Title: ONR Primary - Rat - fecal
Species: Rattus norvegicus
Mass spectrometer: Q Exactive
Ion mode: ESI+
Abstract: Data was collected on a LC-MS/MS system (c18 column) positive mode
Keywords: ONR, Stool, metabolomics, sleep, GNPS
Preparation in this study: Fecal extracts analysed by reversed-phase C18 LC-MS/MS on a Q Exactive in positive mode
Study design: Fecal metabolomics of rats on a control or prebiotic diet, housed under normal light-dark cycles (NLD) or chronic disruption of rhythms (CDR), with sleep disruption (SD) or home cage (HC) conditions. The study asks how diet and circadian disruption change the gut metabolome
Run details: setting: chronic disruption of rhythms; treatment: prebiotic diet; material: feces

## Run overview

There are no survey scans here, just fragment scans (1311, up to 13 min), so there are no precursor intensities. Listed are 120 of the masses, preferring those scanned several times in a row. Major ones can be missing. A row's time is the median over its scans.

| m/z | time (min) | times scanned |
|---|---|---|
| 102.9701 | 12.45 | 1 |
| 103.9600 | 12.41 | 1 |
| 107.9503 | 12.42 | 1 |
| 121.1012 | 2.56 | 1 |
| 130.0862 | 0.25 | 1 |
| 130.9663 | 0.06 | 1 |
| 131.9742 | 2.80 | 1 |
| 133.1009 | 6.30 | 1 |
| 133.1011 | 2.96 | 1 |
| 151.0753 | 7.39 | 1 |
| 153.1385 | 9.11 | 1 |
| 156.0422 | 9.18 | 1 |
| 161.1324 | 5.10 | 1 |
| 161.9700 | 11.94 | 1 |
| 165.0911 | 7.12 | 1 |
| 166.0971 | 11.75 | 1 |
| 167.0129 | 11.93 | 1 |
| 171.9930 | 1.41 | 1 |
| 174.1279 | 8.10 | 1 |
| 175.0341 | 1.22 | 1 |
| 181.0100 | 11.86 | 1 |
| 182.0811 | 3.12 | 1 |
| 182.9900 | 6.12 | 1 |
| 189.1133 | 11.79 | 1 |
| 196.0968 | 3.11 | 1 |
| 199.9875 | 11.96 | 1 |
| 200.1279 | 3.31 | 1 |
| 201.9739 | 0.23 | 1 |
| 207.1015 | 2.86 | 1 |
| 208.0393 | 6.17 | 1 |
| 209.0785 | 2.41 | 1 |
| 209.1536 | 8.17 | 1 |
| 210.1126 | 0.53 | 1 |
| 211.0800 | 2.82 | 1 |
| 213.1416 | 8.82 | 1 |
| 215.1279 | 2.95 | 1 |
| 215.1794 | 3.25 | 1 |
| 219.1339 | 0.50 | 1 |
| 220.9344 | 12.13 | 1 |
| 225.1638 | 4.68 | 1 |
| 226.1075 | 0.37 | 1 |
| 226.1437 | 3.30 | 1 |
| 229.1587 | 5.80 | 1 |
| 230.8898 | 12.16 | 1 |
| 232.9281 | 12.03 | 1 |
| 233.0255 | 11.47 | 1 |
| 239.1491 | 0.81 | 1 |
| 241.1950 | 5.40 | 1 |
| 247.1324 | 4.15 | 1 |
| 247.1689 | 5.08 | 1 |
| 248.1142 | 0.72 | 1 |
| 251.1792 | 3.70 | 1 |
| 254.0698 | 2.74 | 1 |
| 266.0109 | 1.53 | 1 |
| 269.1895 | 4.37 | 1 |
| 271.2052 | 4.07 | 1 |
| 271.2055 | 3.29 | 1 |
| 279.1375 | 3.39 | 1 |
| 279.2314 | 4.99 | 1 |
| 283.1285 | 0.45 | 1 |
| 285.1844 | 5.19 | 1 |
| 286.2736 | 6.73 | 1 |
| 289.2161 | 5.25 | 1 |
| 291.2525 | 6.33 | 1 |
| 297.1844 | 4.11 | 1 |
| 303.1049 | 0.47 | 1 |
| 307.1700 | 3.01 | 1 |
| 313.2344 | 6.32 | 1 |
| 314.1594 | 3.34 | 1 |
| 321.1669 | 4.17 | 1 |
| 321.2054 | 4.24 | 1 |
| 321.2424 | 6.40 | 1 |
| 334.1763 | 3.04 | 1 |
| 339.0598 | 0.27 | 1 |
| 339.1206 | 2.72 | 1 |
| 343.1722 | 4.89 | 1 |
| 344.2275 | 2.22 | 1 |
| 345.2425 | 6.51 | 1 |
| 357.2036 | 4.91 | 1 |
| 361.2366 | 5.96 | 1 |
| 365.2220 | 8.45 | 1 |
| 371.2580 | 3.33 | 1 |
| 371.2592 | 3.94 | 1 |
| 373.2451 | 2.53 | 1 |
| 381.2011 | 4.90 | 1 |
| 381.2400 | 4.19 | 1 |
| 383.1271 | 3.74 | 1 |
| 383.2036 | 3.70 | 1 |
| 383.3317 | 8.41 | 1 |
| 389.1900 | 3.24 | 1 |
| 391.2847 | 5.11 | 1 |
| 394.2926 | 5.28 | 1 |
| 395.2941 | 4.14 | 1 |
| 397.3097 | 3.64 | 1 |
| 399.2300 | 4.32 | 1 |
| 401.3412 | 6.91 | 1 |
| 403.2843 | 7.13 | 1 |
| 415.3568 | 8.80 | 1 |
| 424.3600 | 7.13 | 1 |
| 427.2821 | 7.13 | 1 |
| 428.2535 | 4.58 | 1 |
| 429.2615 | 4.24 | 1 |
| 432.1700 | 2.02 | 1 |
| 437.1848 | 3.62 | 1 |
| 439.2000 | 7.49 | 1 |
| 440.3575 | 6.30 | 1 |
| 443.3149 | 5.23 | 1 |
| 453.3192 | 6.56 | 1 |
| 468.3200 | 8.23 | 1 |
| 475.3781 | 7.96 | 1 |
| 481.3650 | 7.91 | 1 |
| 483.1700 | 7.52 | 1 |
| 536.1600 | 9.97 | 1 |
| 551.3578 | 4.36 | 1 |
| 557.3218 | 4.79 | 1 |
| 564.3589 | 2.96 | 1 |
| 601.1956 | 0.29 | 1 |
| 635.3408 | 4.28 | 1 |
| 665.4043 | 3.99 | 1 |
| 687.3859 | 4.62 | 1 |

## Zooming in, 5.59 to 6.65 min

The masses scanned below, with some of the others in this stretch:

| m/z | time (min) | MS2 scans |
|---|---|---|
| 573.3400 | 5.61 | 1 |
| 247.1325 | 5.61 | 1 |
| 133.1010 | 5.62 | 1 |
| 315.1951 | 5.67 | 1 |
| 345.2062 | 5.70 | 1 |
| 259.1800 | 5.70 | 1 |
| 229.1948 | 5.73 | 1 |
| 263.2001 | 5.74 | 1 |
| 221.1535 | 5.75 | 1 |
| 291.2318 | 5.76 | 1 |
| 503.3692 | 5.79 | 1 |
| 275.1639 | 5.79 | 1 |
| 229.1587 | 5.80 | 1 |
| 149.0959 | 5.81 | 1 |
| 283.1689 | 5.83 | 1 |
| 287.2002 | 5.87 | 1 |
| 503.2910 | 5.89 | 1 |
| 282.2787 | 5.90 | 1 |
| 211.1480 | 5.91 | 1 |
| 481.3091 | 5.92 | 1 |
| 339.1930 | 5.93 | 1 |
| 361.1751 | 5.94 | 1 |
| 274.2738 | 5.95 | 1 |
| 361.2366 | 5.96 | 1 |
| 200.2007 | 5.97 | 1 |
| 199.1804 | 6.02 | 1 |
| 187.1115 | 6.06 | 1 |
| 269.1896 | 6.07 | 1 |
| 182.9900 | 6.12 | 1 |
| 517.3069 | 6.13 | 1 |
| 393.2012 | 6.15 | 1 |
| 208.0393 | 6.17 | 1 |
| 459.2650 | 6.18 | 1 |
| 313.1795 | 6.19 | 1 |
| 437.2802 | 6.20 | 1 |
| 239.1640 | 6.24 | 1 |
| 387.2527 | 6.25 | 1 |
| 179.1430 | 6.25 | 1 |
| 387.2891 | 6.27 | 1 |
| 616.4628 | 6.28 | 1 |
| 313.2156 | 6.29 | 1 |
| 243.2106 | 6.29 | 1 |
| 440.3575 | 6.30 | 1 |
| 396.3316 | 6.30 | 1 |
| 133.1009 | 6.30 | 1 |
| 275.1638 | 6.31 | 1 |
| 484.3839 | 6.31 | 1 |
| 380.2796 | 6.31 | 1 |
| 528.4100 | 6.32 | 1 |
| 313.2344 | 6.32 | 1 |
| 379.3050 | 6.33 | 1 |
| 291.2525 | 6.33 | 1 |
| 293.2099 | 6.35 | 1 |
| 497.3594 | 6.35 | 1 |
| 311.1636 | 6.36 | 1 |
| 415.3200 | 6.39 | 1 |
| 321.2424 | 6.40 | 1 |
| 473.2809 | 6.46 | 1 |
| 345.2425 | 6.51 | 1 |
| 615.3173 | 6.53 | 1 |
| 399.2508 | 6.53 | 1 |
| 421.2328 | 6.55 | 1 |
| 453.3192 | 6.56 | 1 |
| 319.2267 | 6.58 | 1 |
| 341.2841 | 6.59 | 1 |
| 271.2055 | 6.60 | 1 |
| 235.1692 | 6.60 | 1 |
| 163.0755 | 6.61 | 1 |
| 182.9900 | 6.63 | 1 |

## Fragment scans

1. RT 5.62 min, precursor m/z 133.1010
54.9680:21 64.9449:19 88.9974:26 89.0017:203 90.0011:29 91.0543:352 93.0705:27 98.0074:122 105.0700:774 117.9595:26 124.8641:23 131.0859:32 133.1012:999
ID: Ion formula C10H13+; adduct and structure open.
Assigned peaks: 133.1012: C10H13+ (precursor) | 105.0700: C8H9+ | 91.0543: C7H7+

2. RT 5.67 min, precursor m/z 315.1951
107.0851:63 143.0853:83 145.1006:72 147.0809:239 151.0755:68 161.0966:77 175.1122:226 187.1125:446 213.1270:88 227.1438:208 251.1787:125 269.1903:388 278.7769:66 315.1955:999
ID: Ion formula C20H27O3+; adduct and structure open.
Assigned peaks: 315.1955: C20H27O3+ (precursor) | 269.1903: C19H25O+ | 251.1787: C19H23+ | 227.1438: C16H19O+ | 213.1270: C15H17O+ | 187.1125: C13H15O+ | 175.1122: C12H15O+ | 161.0966: C11H13O+ | 151.0755: C9H11O2+ | 147.0809: C10H11O+ | 145.1006: C11H13+ | 143.0853: C11H11+ | 107.0851: C8H11+

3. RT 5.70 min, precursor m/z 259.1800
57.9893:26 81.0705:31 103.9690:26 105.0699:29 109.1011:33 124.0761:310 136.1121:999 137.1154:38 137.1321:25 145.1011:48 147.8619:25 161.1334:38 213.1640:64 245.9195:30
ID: Best ion formula, uncertain: C16H23N2O+.
Assigned peaks: 145.1011: C11H13+ | 136.1121: C9H14N+ | 124.0761: C7H10NO+

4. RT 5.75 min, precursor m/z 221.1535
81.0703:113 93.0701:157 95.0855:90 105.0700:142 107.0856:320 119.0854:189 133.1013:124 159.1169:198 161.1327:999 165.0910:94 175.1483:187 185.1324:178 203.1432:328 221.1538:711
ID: Likely formula C14H20O2 ([M+H]+, ion C14H21O2+).
Assigned peaks: 221.1538: C14H21O2+ (precursor) | 203.1432: C14H19O+ | 185.1324: C14H17+ | 175.1483: C13H19+ | 165.0910: C10H13O2+ | 161.1327: C12H17+ | 159.1169: C12H15+ | 133.1013: C10H13+ | 119.0854: C9H11+ | 107.0856: C8H11+ | 105.0700: C8H9+ | 95.0855: C7H11+ | 93.0701: C7H9+ | 81.0703: C6H9+

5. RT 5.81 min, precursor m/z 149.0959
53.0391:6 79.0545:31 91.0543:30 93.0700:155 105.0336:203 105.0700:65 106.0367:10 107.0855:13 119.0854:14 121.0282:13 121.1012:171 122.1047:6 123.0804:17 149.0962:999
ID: Ion formula C10H13O+; adduct and structure open.
Assigned peaks: 149.0962: C10H13O+ (precursor) | 123.0804: C8H11O+ | 121.1012: C9H13+ | 119.0854: C9H11+ | 107.0855: C8H11+ | 105.0700: C8H9+ | 105.0336: C7H5O+ | 93.0700: C7H9+ | 91.0543: C7H7+ | 79.0545: C6H7+

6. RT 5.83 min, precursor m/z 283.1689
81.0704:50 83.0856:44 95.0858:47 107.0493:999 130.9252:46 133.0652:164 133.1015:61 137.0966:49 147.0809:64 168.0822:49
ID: Ion formula C19H23O2+; adduct and structure open.
Structure candidates for C19H24O3 [M+H-H2O]+, most likely first: Centrolobol, Oc1ccc(CCCCC(O)CCc2ccc(O)cc2)cc1 0.10 | something else 0.90
Assigned peaks: 147.0809: C10H11O+ | 137.0966: C9H13O+ | 133.1015: C10H13+ | 133.0652: C9H9O+ | 107.0493: C7H7O+ | 95.0858: C7H11+ | 83.0856: C6H11+ | 81.0704: C6H9+

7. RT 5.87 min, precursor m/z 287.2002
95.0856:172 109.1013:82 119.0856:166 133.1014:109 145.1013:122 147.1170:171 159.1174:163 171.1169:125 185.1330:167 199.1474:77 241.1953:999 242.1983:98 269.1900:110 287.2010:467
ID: Ion formula C19H27O2+; adduct and structure open.
Assigned peaks: 287.2010: C19H27O2+ (precursor) | 269.1900: C19H25O+ | 241.1953: C18H25+ | 199.1474: C15H19+ | 185.1330: C14H17+ | 171.1169: C13H15+ | 159.1174: C12H15+ | 147.1170: C11H15+ | 145.1013: C11H13+ | 133.1014: C10H13+ | 119.0856: C9H11+ | 109.1013: C8H13+ | 95.0856: C7H11+

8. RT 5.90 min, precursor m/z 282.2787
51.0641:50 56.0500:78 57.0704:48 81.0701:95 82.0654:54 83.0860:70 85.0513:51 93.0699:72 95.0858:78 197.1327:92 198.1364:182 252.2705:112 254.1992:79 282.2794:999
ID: Likely formula C18H35NO ([M+H]+, ion C18H36NO+).

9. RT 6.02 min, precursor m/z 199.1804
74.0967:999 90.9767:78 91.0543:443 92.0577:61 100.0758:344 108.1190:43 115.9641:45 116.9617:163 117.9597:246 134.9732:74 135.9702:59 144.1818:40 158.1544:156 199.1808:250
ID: Likely formula C11H22N2O ([M+H]+, ion C11H23N2O+). Class: Organic carbonic acids and derivatives.
Structure candidates for C11H22N2O [M+H]+, most likely first: 3-cyclohexyl-1,1-diethylurea, CCN(CC)C(=O)NC1CCCCC1 0.38 | something else 0.62
Assigned peaks: 199.1808: C11H23N2O+ (precursor) | 158.1544: C9H20NO+ | 100.0758: C5H10NO+ | 91.0543: C7H7+ | 74.0967: C4H12N+

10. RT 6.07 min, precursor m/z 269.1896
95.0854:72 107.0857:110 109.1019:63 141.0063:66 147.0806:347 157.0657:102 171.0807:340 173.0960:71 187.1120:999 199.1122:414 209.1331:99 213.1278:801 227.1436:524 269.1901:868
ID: Ion formula C19H25O+; adduct and structure open.
Assigned peaks: 269.1901: C19H25O+ (precursor) | 227.1436: C16H19O+ | 213.1278: C15H17O+ | 209.1331: C16H17+ | 199.1122: C14H15O+ | 187.1120: C13H15O+ | 173.0960: C12H13O+ | 171.0807: C12H11O+ | 157.0657: C11H9O+ | 147.0806: C10H11O+ | 109.1019: C8H13+ | 107.0857: C8H11+ | 95.0854: C7H11+

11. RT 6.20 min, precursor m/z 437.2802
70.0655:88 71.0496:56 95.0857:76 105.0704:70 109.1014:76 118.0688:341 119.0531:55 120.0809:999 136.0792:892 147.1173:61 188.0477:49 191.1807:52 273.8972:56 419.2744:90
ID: Small ions: 147.1173 C11H15+, 120.0809 C8H10N+, 109.1014 C8H13+, 105.0704 C8H9+, 95.0857 C7H11+, 71.0496 C4H7O+, 70.0655 C4H8N+. Possible markers: 120.0809 (phenylalanine immonium).

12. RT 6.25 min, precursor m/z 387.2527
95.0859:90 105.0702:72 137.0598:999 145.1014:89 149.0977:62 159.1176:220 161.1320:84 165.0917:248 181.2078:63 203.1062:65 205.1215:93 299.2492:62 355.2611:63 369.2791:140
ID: Ion formula C24H35O4+; adduct and structure open.
Assigned peaks: 205.1215: C13H17O2+ | 203.1062: C13H15O2+ | 165.0917: C10H13O2+ | 161.1320: C12H17+ | 159.1176: C12H15+ | 145.1014: C11H13+ | 137.0598: C8H9O2+ | 105.0702: C8H9+ | 95.0859: C7H11+

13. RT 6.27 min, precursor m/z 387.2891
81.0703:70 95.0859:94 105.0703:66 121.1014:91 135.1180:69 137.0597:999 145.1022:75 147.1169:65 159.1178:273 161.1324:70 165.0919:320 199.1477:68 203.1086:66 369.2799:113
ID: Ion formula C25H39O3+; adduct and structure open.
Assigned peaks: 369.2799: C25H37O2+ | 199.1477: C15H19+ | 165.0919: C10H13O2+ | 161.1324: C12H17+ | 159.1178: C12H15+ | 147.1169: C11H15+ | 145.1022: C11H13+ | 137.0597: C8H9O2+ | 121.1014: C9H13+ | 105.0703: C8H9+ | 95.0859: C7H11+ | 81.0703: C6H9+

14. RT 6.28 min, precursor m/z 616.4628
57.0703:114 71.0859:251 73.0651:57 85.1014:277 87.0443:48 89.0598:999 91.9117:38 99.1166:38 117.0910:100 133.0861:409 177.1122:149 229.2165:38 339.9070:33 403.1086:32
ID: Likely formula C30H62O11 ([M+NH4]+, ion C30H66NO11+).
Structure candidates for C30H62O11 [M+NH4]+, most likely first: CCCCCCCCCCOCCOCCOCCOCCOCCOCCOCCOCCOCCOCCO 0.46 | something else 0.54
Assigned peaks: 177.1122: C8H17O4+ | 133.0861: C6H13O3+ | 117.0910: C6H13O2+ | 89.0598: C4H9O2+ | 87.0443: C4H7O2+ | 85.1014: C6H13+ | 73.0651: C4H9O+ | 71.0859: C5H11+ | 57.0703: C4H9+

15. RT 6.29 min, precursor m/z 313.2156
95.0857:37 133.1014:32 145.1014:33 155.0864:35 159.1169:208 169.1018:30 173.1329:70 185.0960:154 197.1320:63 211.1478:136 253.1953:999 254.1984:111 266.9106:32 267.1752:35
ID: Ion formula C21H29O2+; adduct and structure open.
Assigned peaks: 253.1953: C19H25+ | 211.1478: C16H19+ | 197.1320: C15H17+ | 185.0960: C13H13O+ | 173.1329: C13H17+ | 159.1169: C12H15+

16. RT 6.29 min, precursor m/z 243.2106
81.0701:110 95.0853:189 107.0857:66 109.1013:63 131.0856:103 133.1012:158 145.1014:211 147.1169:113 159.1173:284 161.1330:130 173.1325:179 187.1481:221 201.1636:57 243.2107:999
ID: Ion formula C18H27+; adduct and structure open.
Assigned peaks: 243.2107: C18H27+ (precursor) | 201.1636: C15H21+ | 187.1481: C14H19+ | 173.1325: C13H17+ | 161.1330: C12H17+ | 159.1173: C12H15+ | 147.1169: C11H15+ | 145.1014: C11H13+ | 133.1012: C10H13+ | 131.0856: C10H11+ | 109.1013: C8H13+ | 107.0857: C8H11+ | 95.0853: C7H11+ | 81.0701: C6H9+

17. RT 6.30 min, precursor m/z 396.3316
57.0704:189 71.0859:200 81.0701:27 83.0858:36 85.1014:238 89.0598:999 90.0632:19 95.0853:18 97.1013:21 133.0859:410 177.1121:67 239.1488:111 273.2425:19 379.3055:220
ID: Tentatively 2-[2-[2-[2-(2-decoxyethoxy)ethoxy]ethoxy]ethoxy]ethanol, CCCCCCCCCCOCCOCCOCCOCCOCCO or a related isomer (C20H42O6, [M+NH4]+). Class: Organooxygen compounds.
Assigned peaks: 379.3055: C20H43O6+ | 239.1488: C10H23O6+ | 177.1121: C8H17O4+ | 133.0859: C6H13O3+ | 89.0598: C4H9O2+ | 85.1014: C6H13+ | 71.0859: C5H11+ | 57.0704: C4H9+

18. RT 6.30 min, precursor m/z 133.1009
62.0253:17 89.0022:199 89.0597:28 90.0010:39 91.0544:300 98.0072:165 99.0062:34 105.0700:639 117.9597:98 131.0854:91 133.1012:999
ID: Ion formula C10H13+; adduct and structure open.
Assigned peaks: 133.1012: C10H13+ (precursor) | 105.0700: C8H9+ | 91.0544: C7H7+

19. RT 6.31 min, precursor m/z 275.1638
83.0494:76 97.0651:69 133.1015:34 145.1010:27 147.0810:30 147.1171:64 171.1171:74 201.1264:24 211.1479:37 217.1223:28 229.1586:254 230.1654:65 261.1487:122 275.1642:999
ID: Ion formula C17H23O3+; adduct and structure open.
Assigned peaks: 275.1642: C17H23O3+ (precursor) | 261.1487: C16H21O3+ | 229.1586: C16H21O+ | 217.1223: C14H17O2+ | 211.1479: C16H19+ | 171.1171: C13H15+ | 147.1171: C11H15+ | 147.0810: C10H11O+ | 145.1010: C11H13+ | 133.1015: C10H13+ | 97.0651: C6H9O+ | 83.0494: C5H7O+

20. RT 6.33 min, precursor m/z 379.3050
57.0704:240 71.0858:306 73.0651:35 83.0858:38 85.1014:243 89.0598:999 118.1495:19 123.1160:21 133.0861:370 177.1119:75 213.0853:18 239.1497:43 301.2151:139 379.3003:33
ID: Elutes with scan 17, and together they fit one molecule, C20H42O6, as [M+NH4]+ there and [M+H]+ here. So this ion is probably C20H43O6+.
Assigned peaks: 239.1497: C10H23O6+ | 177.1119: C8H17O4+ | 133.0861: C6H13O3+ | 89.0598: C4H9O2+ | 85.1014: C6H13+ | 71.0858: C5H11+ | 57.0704: C4H9+

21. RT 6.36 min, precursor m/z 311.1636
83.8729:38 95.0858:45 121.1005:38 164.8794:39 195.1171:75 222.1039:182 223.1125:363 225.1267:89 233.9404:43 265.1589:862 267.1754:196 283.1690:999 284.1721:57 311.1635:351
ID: Ion formula C20H23O3+; adduct and structure open.
Assigned peaks: 311.1635: C20H23O3+ (precursor) | 283.1690: C19H23O2+ | 267.1754: C19H23O+ | 265.1589: C19H21O+ | 225.1267: C16H17O+ | 223.1125: C16H15O+ | 222.1039: C16H14O+• | 195.1171: C15H15+ | 95.0858: C7H11+

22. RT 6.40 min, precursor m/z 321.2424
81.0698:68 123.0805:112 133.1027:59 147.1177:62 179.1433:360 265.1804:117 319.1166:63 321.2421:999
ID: Ion formula C20H33O3+; adduct and structure open.
Assigned peaks: 321.2421: C20H33O3+ (precursor) | 265.1804: C16H25O3+ | 179.1433: C12H19O+ | 147.1177: C11H15+ | 123.0805: C8H11O+ | 81.0698: C6H9+

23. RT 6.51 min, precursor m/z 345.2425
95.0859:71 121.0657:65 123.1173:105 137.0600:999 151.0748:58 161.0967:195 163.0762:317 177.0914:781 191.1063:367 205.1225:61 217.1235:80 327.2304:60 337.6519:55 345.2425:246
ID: Ion formula C22H33O3+; adduct and structure open.
Assigned peaks: 345.2425: C22H33O3+ (precursor) | 217.1235: C14H17O2+ | 205.1225: C13H17O2+ | 191.1063: C12H15O2+ | 177.0914: C11H13O2+ | 163.0762: C10H11O2+ | 161.0967: C11H13O+ | 151.0748: C9H11O2+ | 137.0600: C8H9O2+ | 123.1173: C9H15+ | 121.0657: C8H9O+ | 95.0859: C7H11+

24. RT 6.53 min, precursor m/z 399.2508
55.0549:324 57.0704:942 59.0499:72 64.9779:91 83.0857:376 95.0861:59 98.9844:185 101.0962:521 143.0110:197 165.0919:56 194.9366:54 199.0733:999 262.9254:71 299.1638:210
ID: Ion formula C18H40O7P+; adduct and structure open.
Assigned peaks: 199.0733: C6H16O5P+ | 165.0919: C10H13O2+ | 143.0110: C2H8O5P+ | 101.0962: C6H13O+ | 98.9844: H4O4P+ | 95.0861: C7H11+ | 83.0857: C6H11+ | 59.0499: C3H7O+ | 57.0704: C4H9+ | 55.0549: C4H7+

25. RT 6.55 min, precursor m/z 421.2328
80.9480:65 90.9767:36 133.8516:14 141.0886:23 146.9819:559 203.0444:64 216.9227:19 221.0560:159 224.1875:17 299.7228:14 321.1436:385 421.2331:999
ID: Likely formula C18H39O7P ([M+Na]+, ion C18H39NaO7P+). Class: Organic phosphoric acids and derivatives.
Structure candidates for C18H39O7P [M+Na]+, most likely first: Tri(butoxyethyl)phosphate, CCCCOCCOP(=O)(OCCOCCCC)OCCOCCCC 0.17 | something else 0.83
Assigned peaks: 421.2331: C18H39NaO7P+ (precursor) | 321.1436: C12H27NaO6P+ | 221.0560: C6H15NaO5P+ | 203.0444: C6H13NaO4P+ | 146.9819: C2H5NaO4P+ | 141.0886: C6H14NaO2+

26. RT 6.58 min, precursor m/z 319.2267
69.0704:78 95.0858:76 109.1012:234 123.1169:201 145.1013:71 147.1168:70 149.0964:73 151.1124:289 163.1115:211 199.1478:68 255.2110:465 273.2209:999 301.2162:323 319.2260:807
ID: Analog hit: 7-hydroxy-1,4a-dimethyl-9-oxo-7-propan-2-yl-2,3,4,4b,5,6,10,10a-octahydrophenanthrene-1-carboxylic acid | CC(C)C1(O)C=C2C(=O)CC3C(C)(C(=O)O)CCCC3(C)C2CC1 | [M+H-H2O]+ | delta +2.0157 | +H2. Ion formula C20H31O3+. The link is tentative.
Assigned peaks: 319.2260: C20H31O3+ (precursor) | 301.2162: C20H29O2+ | 273.2209: C19H29O+ | 255.2110: C19H27+ | 199.1478: C15H19+ | 163.1115: C11H15O+ | 151.1124: C10H15O+ | 149.0964: C10H13O+ | 147.1168: C11H15+ | 145.1013: C11H13+ | 123.1169: C9H15+ | 109.1012: C8H13+ | 95.0858: C7H11+

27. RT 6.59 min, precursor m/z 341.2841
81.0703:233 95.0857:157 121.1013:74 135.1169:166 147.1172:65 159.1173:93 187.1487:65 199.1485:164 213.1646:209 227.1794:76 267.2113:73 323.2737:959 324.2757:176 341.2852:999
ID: Ion formula C24H37O+; adduct and structure open.
Assigned peaks: 341.2852: C24H37O+ (precursor) | 323.2737: C24H35+ | 267.2113: C20H27+ | 227.1794: C17H23+ | 213.1646: C16H21+ | 199.1485: C15H19+ | 187.1487: C14H19+ | 159.1173: C12H15+ | 147.1172: C11H15+ | 135.1169: C10H15+ | 121.1013: C9H13+ | 95.0857: C7H11+ | 81.0703: C6H9+

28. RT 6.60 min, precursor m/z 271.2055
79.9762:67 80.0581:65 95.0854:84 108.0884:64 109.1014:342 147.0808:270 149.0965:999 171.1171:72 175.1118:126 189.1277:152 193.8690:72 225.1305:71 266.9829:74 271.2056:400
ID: Ion formula C19H27O+; adduct and structure open.
Structure candidates for C19H26O [M+H]+, most likely first: C=C1CCCC2(C)c3ccc(C(C)C)c(O)c3CCC12 0.05 | CC1=CCCC2(C)c3cc(O)c(C(C)C)cc3CCC12 0.05 | something else 0.90
Assigned peaks: 271.2056: C19H27O+ (precursor) | 189.1277: C13H17O+ | 175.1118: C12H15O+ | 171.1171: C13H15+ | 149.0965: C10H13O+ | 147.0808: C10H11O+ | 109.1014: C8H13+ | 95.0854: C7H11+

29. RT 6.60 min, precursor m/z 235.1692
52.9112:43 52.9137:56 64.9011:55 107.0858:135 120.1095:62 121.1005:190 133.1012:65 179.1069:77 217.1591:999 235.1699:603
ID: Ion formula C15H23O2+; adduct and structure open.
Assigned peaks: 235.1699: C15H23O2+ (precursor) | 217.1591: C15H21O+ | 179.1069: C11H15O2+ | 133.1012: C10H13+ | 121.1005: C9H13+ | 107.0858: C8H11+

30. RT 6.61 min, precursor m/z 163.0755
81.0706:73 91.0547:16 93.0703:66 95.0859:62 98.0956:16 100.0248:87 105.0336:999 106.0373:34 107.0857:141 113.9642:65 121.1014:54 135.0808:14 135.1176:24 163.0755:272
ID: Ion formula C10H11O2+; adduct and structure open.
Assigned peaks: 163.0755: C10H11O2+ (precursor) | 107.0857: C8H11+ | 105.0336: C7H5O+ | 93.0703: C7H9+ | 81.0706: C6H9+

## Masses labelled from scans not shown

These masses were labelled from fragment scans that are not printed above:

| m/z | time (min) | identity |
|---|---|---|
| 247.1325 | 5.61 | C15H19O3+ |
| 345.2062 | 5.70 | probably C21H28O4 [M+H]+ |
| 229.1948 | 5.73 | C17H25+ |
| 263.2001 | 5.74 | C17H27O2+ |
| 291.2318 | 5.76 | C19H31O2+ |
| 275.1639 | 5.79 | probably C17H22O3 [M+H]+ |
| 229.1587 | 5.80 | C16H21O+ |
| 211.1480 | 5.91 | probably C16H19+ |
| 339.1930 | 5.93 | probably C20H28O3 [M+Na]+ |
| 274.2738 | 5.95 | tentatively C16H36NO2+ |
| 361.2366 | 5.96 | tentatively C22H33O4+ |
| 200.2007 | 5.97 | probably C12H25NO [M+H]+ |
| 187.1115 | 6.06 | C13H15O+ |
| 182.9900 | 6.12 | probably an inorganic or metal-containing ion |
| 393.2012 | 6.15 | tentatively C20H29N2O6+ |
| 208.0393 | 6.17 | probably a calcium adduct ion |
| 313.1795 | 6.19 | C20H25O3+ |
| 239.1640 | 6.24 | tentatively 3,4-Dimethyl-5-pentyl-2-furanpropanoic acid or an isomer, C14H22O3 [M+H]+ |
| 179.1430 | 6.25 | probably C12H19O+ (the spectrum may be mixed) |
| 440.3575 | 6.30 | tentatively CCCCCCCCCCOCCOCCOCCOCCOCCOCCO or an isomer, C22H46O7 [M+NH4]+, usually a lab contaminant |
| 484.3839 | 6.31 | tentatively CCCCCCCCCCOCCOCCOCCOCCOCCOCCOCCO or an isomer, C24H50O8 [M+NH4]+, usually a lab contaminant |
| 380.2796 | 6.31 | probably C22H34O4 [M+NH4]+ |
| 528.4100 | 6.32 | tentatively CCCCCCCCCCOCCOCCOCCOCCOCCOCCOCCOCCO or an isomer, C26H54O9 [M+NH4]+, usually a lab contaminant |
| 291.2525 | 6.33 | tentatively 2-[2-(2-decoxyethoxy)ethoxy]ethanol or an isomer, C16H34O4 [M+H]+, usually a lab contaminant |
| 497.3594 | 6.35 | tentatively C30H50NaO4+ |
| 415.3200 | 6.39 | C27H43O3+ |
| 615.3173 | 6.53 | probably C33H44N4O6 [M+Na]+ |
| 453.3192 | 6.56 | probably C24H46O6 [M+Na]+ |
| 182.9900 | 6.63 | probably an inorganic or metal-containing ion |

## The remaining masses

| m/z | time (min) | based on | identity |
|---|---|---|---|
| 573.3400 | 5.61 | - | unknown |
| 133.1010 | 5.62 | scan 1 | C10H13+ |
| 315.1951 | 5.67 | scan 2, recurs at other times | C20H27O3+ (perhaps background, or a peak's tail) |
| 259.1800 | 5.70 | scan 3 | tentatively C16H23N2O+ |
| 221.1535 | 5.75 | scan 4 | probably C14H20O2 [M+H]+ |
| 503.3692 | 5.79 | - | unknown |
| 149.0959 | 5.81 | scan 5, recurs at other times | C10H13O+ (perhaps background, or a peak's tail) |
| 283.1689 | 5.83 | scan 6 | C19H23O2+ |
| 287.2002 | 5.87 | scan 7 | C19H27O2+ |
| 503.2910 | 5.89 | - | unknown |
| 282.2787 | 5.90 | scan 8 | probably C18H35NO [M+H]+ |
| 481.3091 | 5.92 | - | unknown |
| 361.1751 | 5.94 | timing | probably [M+2Na-H]+ of the molecule that gives 339.1930 (C20H28O3) |
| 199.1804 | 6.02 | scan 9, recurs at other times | probably C11H22N2O [M+H]+ (perhaps background, or a peak's tail) |
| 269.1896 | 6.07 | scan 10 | C19H25O+ |
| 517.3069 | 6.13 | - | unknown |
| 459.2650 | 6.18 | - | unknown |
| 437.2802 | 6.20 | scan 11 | unknown |
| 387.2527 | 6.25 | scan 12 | C24H35O4+ |
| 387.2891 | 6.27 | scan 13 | C25H39O3+ |
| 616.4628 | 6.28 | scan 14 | probably C30H62O11 [M+NH4]+, in a PEG-type series, so probably a contaminant |
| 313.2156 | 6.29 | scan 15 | C21H29O2+ |
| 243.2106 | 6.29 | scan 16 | C18H27+ |
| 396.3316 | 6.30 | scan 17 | tentatively 2-[2-[2-[2-(2-decoxyethoxy)ethoxy]ethoxy]ethoxy]ethanol or an isomer, C20H42O6 [M+NH4]+, usually a lab contaminant |
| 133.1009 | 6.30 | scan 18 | C10H13+ |
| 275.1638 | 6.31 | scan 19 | C17H23O3+ |
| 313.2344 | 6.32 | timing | probably [M+Na]+ of the molecule that gives 291.2525 (tentatively 2-[2-(2-decoxyethoxy)ethoxy]ethanol or an isomer), usually a lab contaminant |
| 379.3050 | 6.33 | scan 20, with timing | probably [M+H]+ of the molecule that gives 396.3316 (C20H42O6), usually a lab contaminant |
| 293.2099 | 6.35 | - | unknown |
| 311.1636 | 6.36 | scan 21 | C20H23O3+ |
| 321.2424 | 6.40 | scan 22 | C20H33O3+ |
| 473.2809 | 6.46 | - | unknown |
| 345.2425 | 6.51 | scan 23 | C22H33O3+ |
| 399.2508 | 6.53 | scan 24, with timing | probably [M+H]+ of the molecule that gives 421.2328 (C18H39O7P) |
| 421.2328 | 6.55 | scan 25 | probably C18H39O7P [M+Na]+ |
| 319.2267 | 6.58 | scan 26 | C20H31O3+ |
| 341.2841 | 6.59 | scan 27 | C24H37O+ |
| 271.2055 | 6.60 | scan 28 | C19H27O+ |
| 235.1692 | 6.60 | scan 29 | C15H23O2+ |
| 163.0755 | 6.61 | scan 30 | C10H11O2+ |

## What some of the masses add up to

- At 5.93 min, 2 masses probably come from one molecule, C20H28O3: 339.1930 [M+Na]+ and 361.1751 [M+2Na-H]+.
- At 6.30 min, 2 masses probably come from one molecule, tentatively 2-[2-[2-[2-(2-decoxyethoxy)ethoxy]ethoxy]ethoxy]ethanol or an isomer (C20H42O6), usually a lab contaminant: 396.3316 [M+NH4]+ and 379.3050 [M+H]+.
- At 6.33 min, 2 masses probably come from one molecule, tentatively 2-[2-(2-decoxyethoxy)ethoxy]ethanol or an isomer (C16H34O4), usually a lab contaminant: 291.2525 [M+H]+ and 313.2344 [M+Na]+.
- At 6.55 min, 2 masses probably come from one molecule, C18H39O7P: 421.2328 [M+Na]+ and 399.2508 [M+H]+.